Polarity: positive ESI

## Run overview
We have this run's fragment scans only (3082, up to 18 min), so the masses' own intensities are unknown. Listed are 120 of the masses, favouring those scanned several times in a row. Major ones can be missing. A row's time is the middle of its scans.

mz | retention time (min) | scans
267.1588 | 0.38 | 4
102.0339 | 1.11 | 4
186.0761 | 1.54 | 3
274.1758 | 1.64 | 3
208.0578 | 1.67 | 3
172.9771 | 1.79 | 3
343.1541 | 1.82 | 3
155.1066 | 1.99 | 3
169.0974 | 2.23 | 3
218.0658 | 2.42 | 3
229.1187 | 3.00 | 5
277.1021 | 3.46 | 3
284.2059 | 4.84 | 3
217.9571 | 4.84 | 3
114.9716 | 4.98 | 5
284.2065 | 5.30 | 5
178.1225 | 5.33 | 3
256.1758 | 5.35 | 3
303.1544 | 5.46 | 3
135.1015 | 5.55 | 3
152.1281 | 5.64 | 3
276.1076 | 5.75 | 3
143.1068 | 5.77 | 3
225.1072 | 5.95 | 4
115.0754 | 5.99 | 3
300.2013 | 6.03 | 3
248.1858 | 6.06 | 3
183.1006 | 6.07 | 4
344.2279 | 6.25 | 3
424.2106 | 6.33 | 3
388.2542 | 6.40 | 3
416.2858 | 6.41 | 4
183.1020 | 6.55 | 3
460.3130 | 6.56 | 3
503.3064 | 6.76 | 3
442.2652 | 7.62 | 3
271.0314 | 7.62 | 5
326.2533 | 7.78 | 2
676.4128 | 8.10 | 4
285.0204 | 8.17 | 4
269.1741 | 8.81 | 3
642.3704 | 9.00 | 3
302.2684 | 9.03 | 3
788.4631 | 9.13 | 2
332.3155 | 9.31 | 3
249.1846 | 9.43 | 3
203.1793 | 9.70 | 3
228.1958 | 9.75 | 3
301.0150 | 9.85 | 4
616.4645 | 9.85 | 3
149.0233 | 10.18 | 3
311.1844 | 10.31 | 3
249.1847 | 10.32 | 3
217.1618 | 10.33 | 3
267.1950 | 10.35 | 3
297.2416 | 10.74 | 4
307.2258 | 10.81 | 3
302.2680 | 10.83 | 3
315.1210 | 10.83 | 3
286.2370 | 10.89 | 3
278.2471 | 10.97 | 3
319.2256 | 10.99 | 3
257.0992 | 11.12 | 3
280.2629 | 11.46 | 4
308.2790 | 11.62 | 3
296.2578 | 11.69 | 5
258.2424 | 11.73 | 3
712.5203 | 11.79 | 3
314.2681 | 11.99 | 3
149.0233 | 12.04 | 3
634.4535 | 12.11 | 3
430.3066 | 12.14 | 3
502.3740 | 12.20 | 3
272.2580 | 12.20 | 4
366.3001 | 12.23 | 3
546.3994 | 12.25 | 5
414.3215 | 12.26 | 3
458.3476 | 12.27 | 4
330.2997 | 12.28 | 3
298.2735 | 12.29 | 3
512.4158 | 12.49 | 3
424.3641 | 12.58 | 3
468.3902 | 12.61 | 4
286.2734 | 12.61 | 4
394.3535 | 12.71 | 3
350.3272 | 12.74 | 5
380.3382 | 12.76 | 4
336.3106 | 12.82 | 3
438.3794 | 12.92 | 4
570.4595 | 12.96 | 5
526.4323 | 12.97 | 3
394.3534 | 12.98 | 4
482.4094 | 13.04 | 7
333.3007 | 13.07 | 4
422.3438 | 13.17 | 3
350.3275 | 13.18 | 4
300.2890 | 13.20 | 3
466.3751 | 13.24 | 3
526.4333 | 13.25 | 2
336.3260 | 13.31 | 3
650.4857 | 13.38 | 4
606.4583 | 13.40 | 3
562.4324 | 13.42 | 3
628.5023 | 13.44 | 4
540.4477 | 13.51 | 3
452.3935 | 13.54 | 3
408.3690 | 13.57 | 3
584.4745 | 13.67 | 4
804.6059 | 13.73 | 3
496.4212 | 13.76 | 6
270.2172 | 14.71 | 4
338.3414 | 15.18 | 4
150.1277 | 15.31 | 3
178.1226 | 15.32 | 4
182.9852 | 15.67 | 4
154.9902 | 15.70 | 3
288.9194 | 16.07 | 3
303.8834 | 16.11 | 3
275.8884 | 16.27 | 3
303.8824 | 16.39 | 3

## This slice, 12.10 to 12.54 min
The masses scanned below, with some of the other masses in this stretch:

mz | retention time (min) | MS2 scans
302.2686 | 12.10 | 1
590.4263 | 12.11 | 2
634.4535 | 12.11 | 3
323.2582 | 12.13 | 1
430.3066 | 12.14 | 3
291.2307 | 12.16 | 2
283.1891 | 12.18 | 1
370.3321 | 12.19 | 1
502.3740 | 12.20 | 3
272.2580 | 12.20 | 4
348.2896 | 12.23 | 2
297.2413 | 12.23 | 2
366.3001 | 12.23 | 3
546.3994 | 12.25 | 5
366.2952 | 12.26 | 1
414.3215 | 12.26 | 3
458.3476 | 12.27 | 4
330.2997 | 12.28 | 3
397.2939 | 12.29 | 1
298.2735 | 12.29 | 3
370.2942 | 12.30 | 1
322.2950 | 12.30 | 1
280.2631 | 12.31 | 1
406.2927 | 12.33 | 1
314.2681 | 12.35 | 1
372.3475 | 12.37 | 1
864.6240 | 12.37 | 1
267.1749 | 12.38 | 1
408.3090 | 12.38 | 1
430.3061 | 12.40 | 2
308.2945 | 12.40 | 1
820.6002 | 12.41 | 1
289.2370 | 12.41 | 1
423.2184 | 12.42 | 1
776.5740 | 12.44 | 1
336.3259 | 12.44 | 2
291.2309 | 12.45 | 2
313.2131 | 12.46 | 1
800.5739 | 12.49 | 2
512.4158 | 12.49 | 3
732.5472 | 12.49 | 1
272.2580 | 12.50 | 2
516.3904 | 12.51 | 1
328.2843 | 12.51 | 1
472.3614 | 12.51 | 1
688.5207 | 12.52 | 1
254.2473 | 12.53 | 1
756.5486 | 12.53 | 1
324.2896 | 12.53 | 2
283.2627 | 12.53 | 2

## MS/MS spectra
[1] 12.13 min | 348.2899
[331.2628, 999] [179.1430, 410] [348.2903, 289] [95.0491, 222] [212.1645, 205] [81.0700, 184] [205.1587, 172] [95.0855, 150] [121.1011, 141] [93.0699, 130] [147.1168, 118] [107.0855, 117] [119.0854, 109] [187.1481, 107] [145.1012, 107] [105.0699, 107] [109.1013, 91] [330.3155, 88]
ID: Composition C22H38NO2+; not identified further.
Peak assignments: 81.0700 C6H9+; 93.0699 C7H9+; 95.0491 C6H7O+; 95.0855 C7H11+; 105.0699 C8H9+; 107.0855 C8H11+; 109.1013 C8H13+; 119.0854 C9H11+; 121.1011 C9H13+; 145.1012 C11H13+; 147.1168 C11H15+; 179.1430 C12H19O+; 187.1481 C14H19+; 205.1587 C14H21O+; 212.1645 C12H22NO2+; 331.2628 C22H35O2+; 348.2903 precursor

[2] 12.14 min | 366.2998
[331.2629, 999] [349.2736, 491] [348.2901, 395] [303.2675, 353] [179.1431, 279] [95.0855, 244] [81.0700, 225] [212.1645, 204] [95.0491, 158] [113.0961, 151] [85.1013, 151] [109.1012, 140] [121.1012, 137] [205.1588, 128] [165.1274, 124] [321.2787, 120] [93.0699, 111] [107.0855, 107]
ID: Composition C22H40NO3+; not identified further.
Peak assignments: 81.0700 C6H9+; 85.1013 C6H13+; 93.0699 C7H9+; 95.0491 C6H7O+; 95.0855 C7H11+; 107.0855 C8H11+; 109.1012 C8H13+; 113.0961 C7H13O+; 121.1012 C9H13+; 165.1274 C11H17O+; 179.1431 C12H19O+; 205.1588 C14H21O+; 212.1645 C12H22NO2+; 303.2675 C21H35O+; 321.2787 C21H37O2+; 331.2629 C22H35O2+; 348.2901 C22H38NO2+; 349.2736 C22H37O3+

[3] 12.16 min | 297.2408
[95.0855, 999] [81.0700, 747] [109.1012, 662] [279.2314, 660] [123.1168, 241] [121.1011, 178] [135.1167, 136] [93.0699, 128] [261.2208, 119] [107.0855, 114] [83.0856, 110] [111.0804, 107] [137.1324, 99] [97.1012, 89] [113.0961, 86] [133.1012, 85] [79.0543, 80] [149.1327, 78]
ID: Composition C18H33O3+; not identified further.
Peak assignments: 79.0543 C6H7+; 81.0700 C6H9+; 83.0856 C6H11+; 93.0699 C7H9+; 95.0855 C7H11+; 97.1012 C7H13+; 107.0855 C8H11+; 109.1012 C8H13+; 111.0804 C7H11O+; 113.0961 C7H13O+; 121.1011 C9H13+; 123.1168 C9H15+; 133.1012 C10H13+; 135.1167 C10H15+; 137.1324 C10H17+; 149.1327 C11H17+; 261.2208 C18H29O+; 279.2314 C18H31O2+

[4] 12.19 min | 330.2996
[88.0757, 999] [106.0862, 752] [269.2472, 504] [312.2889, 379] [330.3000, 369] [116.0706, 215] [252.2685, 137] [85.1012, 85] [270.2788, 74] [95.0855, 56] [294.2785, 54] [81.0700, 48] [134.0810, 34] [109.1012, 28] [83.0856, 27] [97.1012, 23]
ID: Level 3: related to the [M+H]+ ion of Lauryl diethanolamide, CCCCCCCCCCCC(=O)N(CCO)CCO, with +C3H6 (+42.0470 Da). Likely C19H39NO3, observed as [M+H]+. Treat the relationship as a lead only.
Peak assignments: 81.0700 C6H9+; 85.1012 C6H13+; 88.0757 C4H10NO+; 95.0855 C7H11+; 106.0862 C4H12NO2+; 109.1012 C8H13+; 269.2472 C17H33O2+; 312.2889 C19H38NO2+; 330.3000 precursor

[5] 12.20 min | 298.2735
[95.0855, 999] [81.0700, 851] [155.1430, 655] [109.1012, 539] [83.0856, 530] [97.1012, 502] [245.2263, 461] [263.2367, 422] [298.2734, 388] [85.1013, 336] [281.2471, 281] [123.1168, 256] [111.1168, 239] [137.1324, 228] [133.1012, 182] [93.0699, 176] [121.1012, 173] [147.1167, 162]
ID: Composition C18H36NO2+; not identified further.
Peak assignments: 81.0700 C6H9+; 83.0856 C6H11+; 85.1013 C6H13+; 93.0699 C7H9+; 95.0855 C7H11+; 97.1012 C7H13+; 109.1012 C8H13+; 111.1168 C8H15+; 121.1012 C9H13+; 123.1168 C9H15+; 133.1012 C10H13+; 137.1324 C10H17+; 147.1167 C11H15+; 155.1430 C10H19O+; 245.2263 C18H29+; 263.2367 C18H31O+; 281.2471 C18H33O2+; 298.2734 precursor

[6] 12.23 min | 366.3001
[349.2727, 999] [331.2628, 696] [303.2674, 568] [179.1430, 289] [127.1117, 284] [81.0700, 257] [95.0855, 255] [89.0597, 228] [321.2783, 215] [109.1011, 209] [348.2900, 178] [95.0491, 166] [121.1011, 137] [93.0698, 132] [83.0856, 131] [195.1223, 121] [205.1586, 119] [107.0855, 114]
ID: Composition C22H40NO3+; not identified further.
Peak assignments: 81.0700 C6H9+; 83.0856 C6H11+; 93.0698 C7H9+; 95.0491 C6H7O+; 95.0855 C7H11+; 107.0855 C8H11+; 109.1011 C8H13+; 121.1011 C9H13+; 127.1117 C8H15O+; 179.1430 C12H19O+; 205.1586 C14H21O+; 303.2674 C21H35O+; 321.2783 C21H37O2+; 331.2628 C22H35O2+; 348.2900 C22H38NO2+; 349.2727 C22H37O3+

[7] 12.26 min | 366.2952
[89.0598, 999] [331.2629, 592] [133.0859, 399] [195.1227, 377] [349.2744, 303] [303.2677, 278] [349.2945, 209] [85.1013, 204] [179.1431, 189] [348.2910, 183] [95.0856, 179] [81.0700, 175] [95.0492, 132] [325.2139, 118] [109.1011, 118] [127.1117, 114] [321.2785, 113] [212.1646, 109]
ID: Small ions: 109.1011 C8H13+, 95.0856 C7H11+, 89.0598 C4H9O2+, 85.1013 C6H13+, 81.0700 C6H9+. Often a marker: 89.0598 (polyethylene glycol unit); isomers are possible. Formula: undetermined. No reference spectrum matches.

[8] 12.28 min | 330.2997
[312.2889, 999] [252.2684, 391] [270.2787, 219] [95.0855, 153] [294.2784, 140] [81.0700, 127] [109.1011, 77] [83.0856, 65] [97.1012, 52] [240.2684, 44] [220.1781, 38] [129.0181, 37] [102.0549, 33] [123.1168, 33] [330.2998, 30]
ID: A weak lead: Cer 19:0;O2, C19H39NO3, [M+H]+.
Peak assignments: 81.0700 C6H9+; 83.0856 C6H11+; 95.0855 C7H11+; 97.1012 C7H13+; 109.1011 C8H13+; 240.2684 C16H34N+; 252.2684 C17H34N+; 270.2787 C17H36NO+; 294.2784 C19H36NO+; 312.2889 C19H38NO2+; 330.2998 precursor

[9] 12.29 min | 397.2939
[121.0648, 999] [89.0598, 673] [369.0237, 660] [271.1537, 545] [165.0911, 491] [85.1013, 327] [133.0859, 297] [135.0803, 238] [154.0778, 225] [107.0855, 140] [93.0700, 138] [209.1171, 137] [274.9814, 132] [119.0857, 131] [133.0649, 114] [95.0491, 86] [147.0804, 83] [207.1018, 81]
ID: C23H41O5+; most likely C23H40O5 as [M+H]+. No structure assigned.
Peak assignments: 85.1013 C6H13+; 93.0700 C7H9+; 95.0491 C6H7O+; 107.0855 C8H11+; 119.0857 C9H11+; 121.0648 C8H9O+; 133.0649 C9H9O+; 135.0803 C9H11O+; 147.0804 C10H11O+; 154.0778 C12H10+•; 165.0911 C10H13O2+; 207.1018 C12H15O3+; 209.1171 C12H17O3+; 271.1537 C14H23O5+
Structure candidates for C23H40O5 [M+H]+, most likely first: 0.25 CCCCCCC(C)(C)c1ccc(OCCOCCOCCOCCO)cc1; 0.19 nonoxynol 4, CCCCCCCCCc1ccc(OCCOCCOCCOCCO)cc1; 0.56 none of these

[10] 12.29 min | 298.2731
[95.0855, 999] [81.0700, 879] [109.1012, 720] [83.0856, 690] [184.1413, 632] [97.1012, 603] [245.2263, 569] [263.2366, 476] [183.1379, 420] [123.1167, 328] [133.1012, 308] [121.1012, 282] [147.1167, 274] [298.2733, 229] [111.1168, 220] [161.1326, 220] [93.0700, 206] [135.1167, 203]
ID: Composition C18H36NO2+; not identified further.
Peak assignments: 81.0700 C6H9+; 83.0856 C6H11+; 93.0700 C7H9+; 95.0855 C7H11+; 97.1012 C7H13+; 109.1012 C8H13+; 111.1168 C8H15+; 121.1012 C9H13+; 123.1167 C9H15+; 133.1012 C10H13+; 135.1167 C10H15+; 147.1167 C11H15+; 161.1326 C12H17+; 183.1379 C11H19O2+; 245.2263 C18H29+; 263.2366 C18H31O+; 298.2733 precursor

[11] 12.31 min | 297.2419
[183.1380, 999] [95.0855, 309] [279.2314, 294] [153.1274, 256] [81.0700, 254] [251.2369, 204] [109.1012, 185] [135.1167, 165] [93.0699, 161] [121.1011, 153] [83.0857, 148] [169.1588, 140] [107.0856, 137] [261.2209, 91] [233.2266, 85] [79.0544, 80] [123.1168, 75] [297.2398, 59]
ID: Composition C18H33O3+; not identified further.
Peak assignments: 79.0544 C6H7+; 81.0700 C6H9+; 83.0857 C6H11+; 93.0699 C7H9+; 95.0855 C7H11+; 107.0856 C8H11+; 109.1012 C8H13+; 121.1011 C9H13+; 123.1168 C9H15+; 135.1167 C10H15+; 153.1274 C10H17O+; 169.1588 C11H21O+; 183.1380 C11H19O2+; 233.2266 C17H29+; 251.2369 C17H31O+; 261.2209 C18H29O+; 279.2314 C18H31O2+; 297.2398 precursor

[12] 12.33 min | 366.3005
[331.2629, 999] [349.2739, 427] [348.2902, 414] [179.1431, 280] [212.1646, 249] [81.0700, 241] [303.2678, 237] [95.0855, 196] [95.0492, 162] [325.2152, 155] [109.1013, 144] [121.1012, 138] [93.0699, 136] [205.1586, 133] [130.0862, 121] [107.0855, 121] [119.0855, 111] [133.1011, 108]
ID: Composition C22H40NO3+; not identified further.
Peak assignments: 81.0700 C6H9+; 93.0699 C7H9+; 95.0492 C6H7O+; 95.0855 C7H11+; 107.0855 C8H11+; 109.1013 C8H13+; 119.0855 C9H11+; 121.1012 C9H13+; 130.0862 C6H12NO2+; 133.1011 C10H13+; 179.1431 C12H19O+; 205.1586 C14H21O+; 212.1646 C12H22NO2+; 303.2678 C21H35O+; 331.2629 C22H35O2+; 348.2902 C22H38NO2+; 349.2739 C22H37O3+

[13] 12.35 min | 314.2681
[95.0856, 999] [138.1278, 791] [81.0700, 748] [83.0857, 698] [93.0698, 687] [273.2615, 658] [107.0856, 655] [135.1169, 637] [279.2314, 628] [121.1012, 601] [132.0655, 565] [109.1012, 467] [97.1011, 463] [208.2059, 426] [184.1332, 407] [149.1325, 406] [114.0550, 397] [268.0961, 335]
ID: Composition C18H36NO3+; not identified further.
Peak assignments: 81.0700 C6H9+; 83.0857 C6H11+; 93.0698 C7H9+; 95.0856 C7H11+; 97.1011 C7H13+; 107.0856 C8H11+; 109.1012 C8H13+; 114.0550 C5H8NO2+; 121.1012 C9H13+; 132.0655 C5H10NO3+; 135.1169 C10H15+; 138.1278 C9H16N+; 149.1325 C11H17+; 184.1332 C10H18NO2+; 208.2059 C14H26N+; 279.2314 C18H31O2+

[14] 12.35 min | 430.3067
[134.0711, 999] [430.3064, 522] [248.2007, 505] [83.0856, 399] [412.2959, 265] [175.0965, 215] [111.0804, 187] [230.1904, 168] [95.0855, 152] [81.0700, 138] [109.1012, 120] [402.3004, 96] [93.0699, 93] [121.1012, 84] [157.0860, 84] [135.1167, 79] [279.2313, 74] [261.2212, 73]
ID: C25H40N3O3+ fits the precursor's mass; [M+H]+ of C25H39N3O3. Structure not assigned.
Peak assignments: 81.0700 C6H9+; 83.0856 C6H11+; 93.0699 C7H9+; 95.0855 C7H11+; 109.1012 C8H13+; 111.0804 C7H11O+; 121.1012 C9H13+; 134.0711 C7H8N3+; 135.1167 C10H15+; 157.0860 C8H13O3+; 230.1904 C16H24N+; 248.2007 C16H26NO+; 261.2212 C18H29O+; 279.2313 C18H31O2+; 412.2959 C25H38N3O2+; 430.3064 precursor

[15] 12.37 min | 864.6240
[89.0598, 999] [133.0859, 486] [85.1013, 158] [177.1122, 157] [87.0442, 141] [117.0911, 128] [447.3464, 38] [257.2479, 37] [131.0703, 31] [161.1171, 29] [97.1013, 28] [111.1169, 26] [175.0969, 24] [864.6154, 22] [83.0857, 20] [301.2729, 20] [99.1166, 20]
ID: C42H90NO16+; most likely C42H86O16 as [M+NH4]+. No structure assigned.
Peak assignments: 85.1013 C6H13+; 87.0442 C4H7O2+; 89.0598 C4H9O2+; 117.0911 C6H13O2+; 133.0859 C6H13O3+; 177.1122 C8H17O4+; 864.6154 precursor

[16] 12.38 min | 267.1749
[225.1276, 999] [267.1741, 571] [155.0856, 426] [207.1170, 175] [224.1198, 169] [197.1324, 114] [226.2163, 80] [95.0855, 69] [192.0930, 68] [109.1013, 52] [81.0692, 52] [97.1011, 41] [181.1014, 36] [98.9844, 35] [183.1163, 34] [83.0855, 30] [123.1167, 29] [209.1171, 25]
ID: Composition C19H23O+; not identified further.
Peak assignments: 81.0692 C6H9+; 95.0855 C7H11+; 97.1011 C7H13+; 109.1013 C8H13+; 155.0856 C12H11+; 197.1324 C15H17+; 207.1170 C16H15+; 224.1198 C16H16O+•; 225.1276 C16H17O+; 267.1741 precursor

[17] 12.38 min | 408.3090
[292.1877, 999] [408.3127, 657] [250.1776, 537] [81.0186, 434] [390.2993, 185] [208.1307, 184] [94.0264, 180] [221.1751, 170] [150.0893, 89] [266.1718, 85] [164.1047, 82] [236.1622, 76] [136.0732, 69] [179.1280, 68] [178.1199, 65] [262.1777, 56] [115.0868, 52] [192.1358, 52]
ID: Neutral losses: H2O to 390.2993. Small ions: 115.0868 C5H11N2O+. Formula candidates: C22H43NNaO4+, score 0.10. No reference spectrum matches.

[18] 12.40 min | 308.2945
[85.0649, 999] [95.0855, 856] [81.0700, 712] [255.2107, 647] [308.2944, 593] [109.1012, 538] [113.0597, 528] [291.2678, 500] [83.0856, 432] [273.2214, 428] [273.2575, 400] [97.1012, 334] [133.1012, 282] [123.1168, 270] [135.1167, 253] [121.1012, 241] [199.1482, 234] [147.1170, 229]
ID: A weak lead: FA 20:2 amide, C20H37NO, [M+H]+.
Peak assignments: 81.0700 C6H9+; 83.0856 C6H11+; 85.0649 C5H9O+; 95.0855 C7H11+; 97.1012 C7H13+; 109.1012 C8H13+; 121.1012 C9H13+; 123.1168 C9H15+; 133.1012 C10H13+; 135.1167 C10H15+; 147.1170 C11H15+; 273.2575 C20H33+; 291.2678 C20H35O+; 308.2944 precursor

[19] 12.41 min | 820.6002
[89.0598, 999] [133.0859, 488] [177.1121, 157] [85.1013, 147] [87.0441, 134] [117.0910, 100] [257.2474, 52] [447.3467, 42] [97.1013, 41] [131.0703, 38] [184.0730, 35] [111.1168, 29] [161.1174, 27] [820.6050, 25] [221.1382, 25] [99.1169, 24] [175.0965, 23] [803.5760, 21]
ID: Tentatively CCCCCCCCCCCCOCCOCCOCCOCCOCCOCCOCCOCCOCCOCCOCCOCCOCCOCCO or a related isomer (C40H82O15, [M+NH4]+). Likely class: Organooxygen compounds.
Peak assignments: 85.1013 C6H13+; 87.0441 C4H7O2+; 89.0598 C4H9O2+; 97.1013 C7H13+; 117.0910 C6H13O2+; 133.0859 C6H13O3+; 177.1121 C8H17O4+; 257.2474 C16H33O2+; 447.3467 C28H47O4+; 820.6050 precursor

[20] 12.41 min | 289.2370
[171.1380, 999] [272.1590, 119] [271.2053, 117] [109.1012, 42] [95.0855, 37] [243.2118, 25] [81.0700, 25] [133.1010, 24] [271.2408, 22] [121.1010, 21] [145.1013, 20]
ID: C16H33O4+; most likely C16H32O4 as [M+H]+. No structure assigned. Likely class: Fatty Acyls.
Peak assignments: 109.1012 C8H13+; 171.1380 C10H19O2+

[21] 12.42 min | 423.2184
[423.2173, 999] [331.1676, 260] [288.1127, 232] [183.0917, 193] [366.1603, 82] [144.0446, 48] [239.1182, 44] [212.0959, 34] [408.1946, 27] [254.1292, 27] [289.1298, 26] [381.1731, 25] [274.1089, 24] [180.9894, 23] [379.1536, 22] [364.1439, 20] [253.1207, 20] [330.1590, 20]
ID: C27H27N4O+; most likely C27H26N4O as [M+H]+. No structure assigned.
Peak assignments: 144.0446 C9H6NO+; 183.0917 C12H11N2+; 239.1182 C15H15N2O+; 254.1292 C15H16N3O+; 288.1127 C18H14N3O+; 330.1590 C21H20N3O+; 331.1676 C21H21N3O+•; 364.1439 C24H18N3O+; 366.1603 C24H20N3O+; 379.1536 C24H19N4O+; 381.1731 C24H21N4O+; 408.1946 C26H24N4O+•; 423.2173 precursor

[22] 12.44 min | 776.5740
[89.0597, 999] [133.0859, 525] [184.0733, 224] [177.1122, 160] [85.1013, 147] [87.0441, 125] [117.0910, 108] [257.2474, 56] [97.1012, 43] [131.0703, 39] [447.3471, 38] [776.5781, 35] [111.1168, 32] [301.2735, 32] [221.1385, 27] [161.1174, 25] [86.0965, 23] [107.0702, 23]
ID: Tentative composition C38H82NO14+.
Peak assignments: 85.1013 C6H13+; 87.0441 C4H7O2+; 89.0597 C4H9O2+; 97.1012 C7H13+; 117.0910 C6H13O2+; 133.0859 C6H13O3+; 177.1122 C8H17O4+; 257.2474 C16H33O2+; 776.5781 precursor
Structure candidates for C38H78O14 [M+NH4]+, most likely first: 0.42 CCCCCCCCCCCCOCCOCCOCCOCCOCCOCCOCCOCCOCCOCCOCCOCCOCCO; 0.58 none of these

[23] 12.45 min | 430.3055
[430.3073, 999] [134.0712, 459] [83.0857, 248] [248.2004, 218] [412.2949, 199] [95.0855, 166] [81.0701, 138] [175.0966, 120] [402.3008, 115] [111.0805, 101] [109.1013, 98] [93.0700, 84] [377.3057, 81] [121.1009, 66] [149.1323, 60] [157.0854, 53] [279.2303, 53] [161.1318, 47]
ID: Neutral losses: H2O to 412.2949. Formula candidates: C25H40N3O3+, score 0.87. If right, neutral C25H39N3O3, [M+H]+. Assuming C25H40N3O3+: peaks explained: 412.2949 C25H38N3O2+, 248.2004 C16H26NO+, 161.1318 C12H17+, 157.0854 C8H13O3+, 149.1323 C11H17+, 134.0712 C7H8N3+, 121.1009 C9H13+, 111.0805 C7H11O+, 109.1013 C8H13+, 95.0855 C7H11+, 93.0700 C7H9+, 83.0857 C6H11+, 81.0701 C6H9+. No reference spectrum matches.

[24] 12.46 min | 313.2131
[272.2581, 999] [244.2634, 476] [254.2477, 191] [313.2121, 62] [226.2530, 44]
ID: Composition C19H30NaO2+; not identified further. This ion alone may not settle the call. Much of the strong signal is not assigned to this ion.

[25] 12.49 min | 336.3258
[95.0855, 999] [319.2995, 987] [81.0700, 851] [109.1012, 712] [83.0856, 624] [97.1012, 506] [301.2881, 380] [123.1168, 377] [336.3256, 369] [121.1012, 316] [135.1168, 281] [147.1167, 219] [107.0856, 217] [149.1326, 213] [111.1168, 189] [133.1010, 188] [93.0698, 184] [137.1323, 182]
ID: C22H42NO+; most likely C22H41NO as [M+H]+. No structure assigned.
Peak assignments: 81.0700 C6H9+; 83.0856 C6H11+; 93.0698 C7H9+; 95.0855 C7H11+; 97.1012 C7H13+; 107.0856 C8H11+; 109.1012 C8H13+; 111.1168 C8H15+; 121.1012 C9H13+; 123.1168 C9H15+; 133.1010 C10H13+; 135.1168 C10H15+; 137.1323 C10H17+; 147.1167 C11H15+; 149.1326 C11H17+; 301.2881 C22H37+; 319.2995 C22H39O+; 336.3256 precursor

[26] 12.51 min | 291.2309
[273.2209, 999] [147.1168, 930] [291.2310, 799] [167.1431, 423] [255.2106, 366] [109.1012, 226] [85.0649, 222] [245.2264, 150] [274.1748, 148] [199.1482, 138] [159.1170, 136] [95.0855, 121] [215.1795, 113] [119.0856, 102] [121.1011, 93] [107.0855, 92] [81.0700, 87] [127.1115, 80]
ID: Composition C19H31O2+; not identified further.
Peak assignments: 81.0700 C6H9+; 85.0649 C5H9O+; 95.0855 C7H11+; 107.0855 C8H11+; 109.1012 C8H13+; 119.0856 C9H11+; 121.1011 C9H13+; 127.1115 C8H15O+; 147.1168 C11H15+; 159.1170 C12H15+; 167.1431 C11H19O+; 215.1795 C16H23+; 245.2264 C18H29+; 255.2106 C19H27+; 273.2209 C19H29O+; 291.2310 precursor

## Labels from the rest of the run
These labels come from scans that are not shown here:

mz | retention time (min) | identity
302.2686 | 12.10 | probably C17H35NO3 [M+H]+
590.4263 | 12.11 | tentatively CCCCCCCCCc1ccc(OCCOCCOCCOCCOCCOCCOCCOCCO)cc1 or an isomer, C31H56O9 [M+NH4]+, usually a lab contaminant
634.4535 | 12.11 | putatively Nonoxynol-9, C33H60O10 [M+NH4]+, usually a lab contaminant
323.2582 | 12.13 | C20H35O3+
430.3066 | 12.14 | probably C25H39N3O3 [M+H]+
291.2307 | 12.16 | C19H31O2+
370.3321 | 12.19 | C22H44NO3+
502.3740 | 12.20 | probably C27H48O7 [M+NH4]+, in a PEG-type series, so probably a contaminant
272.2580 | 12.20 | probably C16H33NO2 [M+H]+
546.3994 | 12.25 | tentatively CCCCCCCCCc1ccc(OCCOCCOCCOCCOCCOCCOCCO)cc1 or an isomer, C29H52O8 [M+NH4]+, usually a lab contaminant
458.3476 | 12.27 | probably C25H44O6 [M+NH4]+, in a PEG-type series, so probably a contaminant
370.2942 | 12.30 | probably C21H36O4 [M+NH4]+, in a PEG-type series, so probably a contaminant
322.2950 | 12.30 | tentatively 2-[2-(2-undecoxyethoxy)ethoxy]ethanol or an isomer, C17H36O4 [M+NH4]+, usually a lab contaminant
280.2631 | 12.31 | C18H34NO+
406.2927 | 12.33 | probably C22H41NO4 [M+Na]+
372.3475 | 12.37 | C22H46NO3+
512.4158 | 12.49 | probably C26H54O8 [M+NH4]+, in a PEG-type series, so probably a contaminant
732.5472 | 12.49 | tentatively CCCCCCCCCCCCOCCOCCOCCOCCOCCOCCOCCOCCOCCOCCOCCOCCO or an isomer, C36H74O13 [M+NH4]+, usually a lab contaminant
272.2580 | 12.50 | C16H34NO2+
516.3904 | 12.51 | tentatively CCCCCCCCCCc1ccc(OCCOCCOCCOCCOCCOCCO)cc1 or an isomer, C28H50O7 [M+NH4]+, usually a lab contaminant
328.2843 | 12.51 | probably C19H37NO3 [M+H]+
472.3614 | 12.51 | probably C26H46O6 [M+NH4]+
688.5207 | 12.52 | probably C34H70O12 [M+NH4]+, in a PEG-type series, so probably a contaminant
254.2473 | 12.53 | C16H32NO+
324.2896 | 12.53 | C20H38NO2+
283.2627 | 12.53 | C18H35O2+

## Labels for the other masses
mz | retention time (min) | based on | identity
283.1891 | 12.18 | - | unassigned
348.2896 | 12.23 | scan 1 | C22H38NO2+
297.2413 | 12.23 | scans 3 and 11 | C18H33O3+
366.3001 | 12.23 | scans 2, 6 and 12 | C22H40NO3+
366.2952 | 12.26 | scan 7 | unassigned
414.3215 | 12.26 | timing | probably [M+NH4]+ of the molecule that gives 397.2939 (C23H40O5)
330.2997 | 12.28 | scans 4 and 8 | tentatively Cer 19:0;O2, C19H39NO3 [M+H]+
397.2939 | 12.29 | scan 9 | probably C23H40O5 [M+H]+
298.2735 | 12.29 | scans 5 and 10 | C18H36NO2+
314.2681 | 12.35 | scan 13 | C18H36NO3+
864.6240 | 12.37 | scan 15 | probably C42H86O16 [M+NH4]+, in a PEG-type series, so probably a contaminant
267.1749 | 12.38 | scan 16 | C19H23O+
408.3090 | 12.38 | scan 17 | unassigned
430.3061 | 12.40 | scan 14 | probably C25H39N3O3 [M+H]+
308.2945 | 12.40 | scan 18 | tentatively FA 20:2 amide, C20H37NO [M+H]+
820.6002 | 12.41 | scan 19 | tentatively CCCCCCCCCCCCOCCOCCOCCOCCOCCOCCOCCOCCOCCOCCOCCOCCOCCOCCO or an isomer, C40H82O15 [M+NH4]+, usually a lab contaminant
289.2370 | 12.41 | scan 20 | probably C16H32O4 [M+H]+
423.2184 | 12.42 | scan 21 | probably C27H26N4O [M+H]+
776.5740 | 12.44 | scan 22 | tentatively C38H82NO14+, in a PEG-type series, so probably a contaminant
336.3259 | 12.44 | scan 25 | probably C22H41NO [M+H]+
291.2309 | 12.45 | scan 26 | C19H31O2+
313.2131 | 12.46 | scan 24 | probably C19H30NaO2+ (the spectrum may be mixed)
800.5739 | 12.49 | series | probably a PEG-type polymer or detergent, in a series 44.026 Da apart in neutral mass
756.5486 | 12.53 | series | probably a PEG-type polymer or detergent, in a series 44.026 Da apart in neutral mass

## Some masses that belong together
- At 12.29 min, 2 masses probably come from one molecule, C23H40O5: 397.2939 [M+H]+ and 414.3215 [M+NH4]+.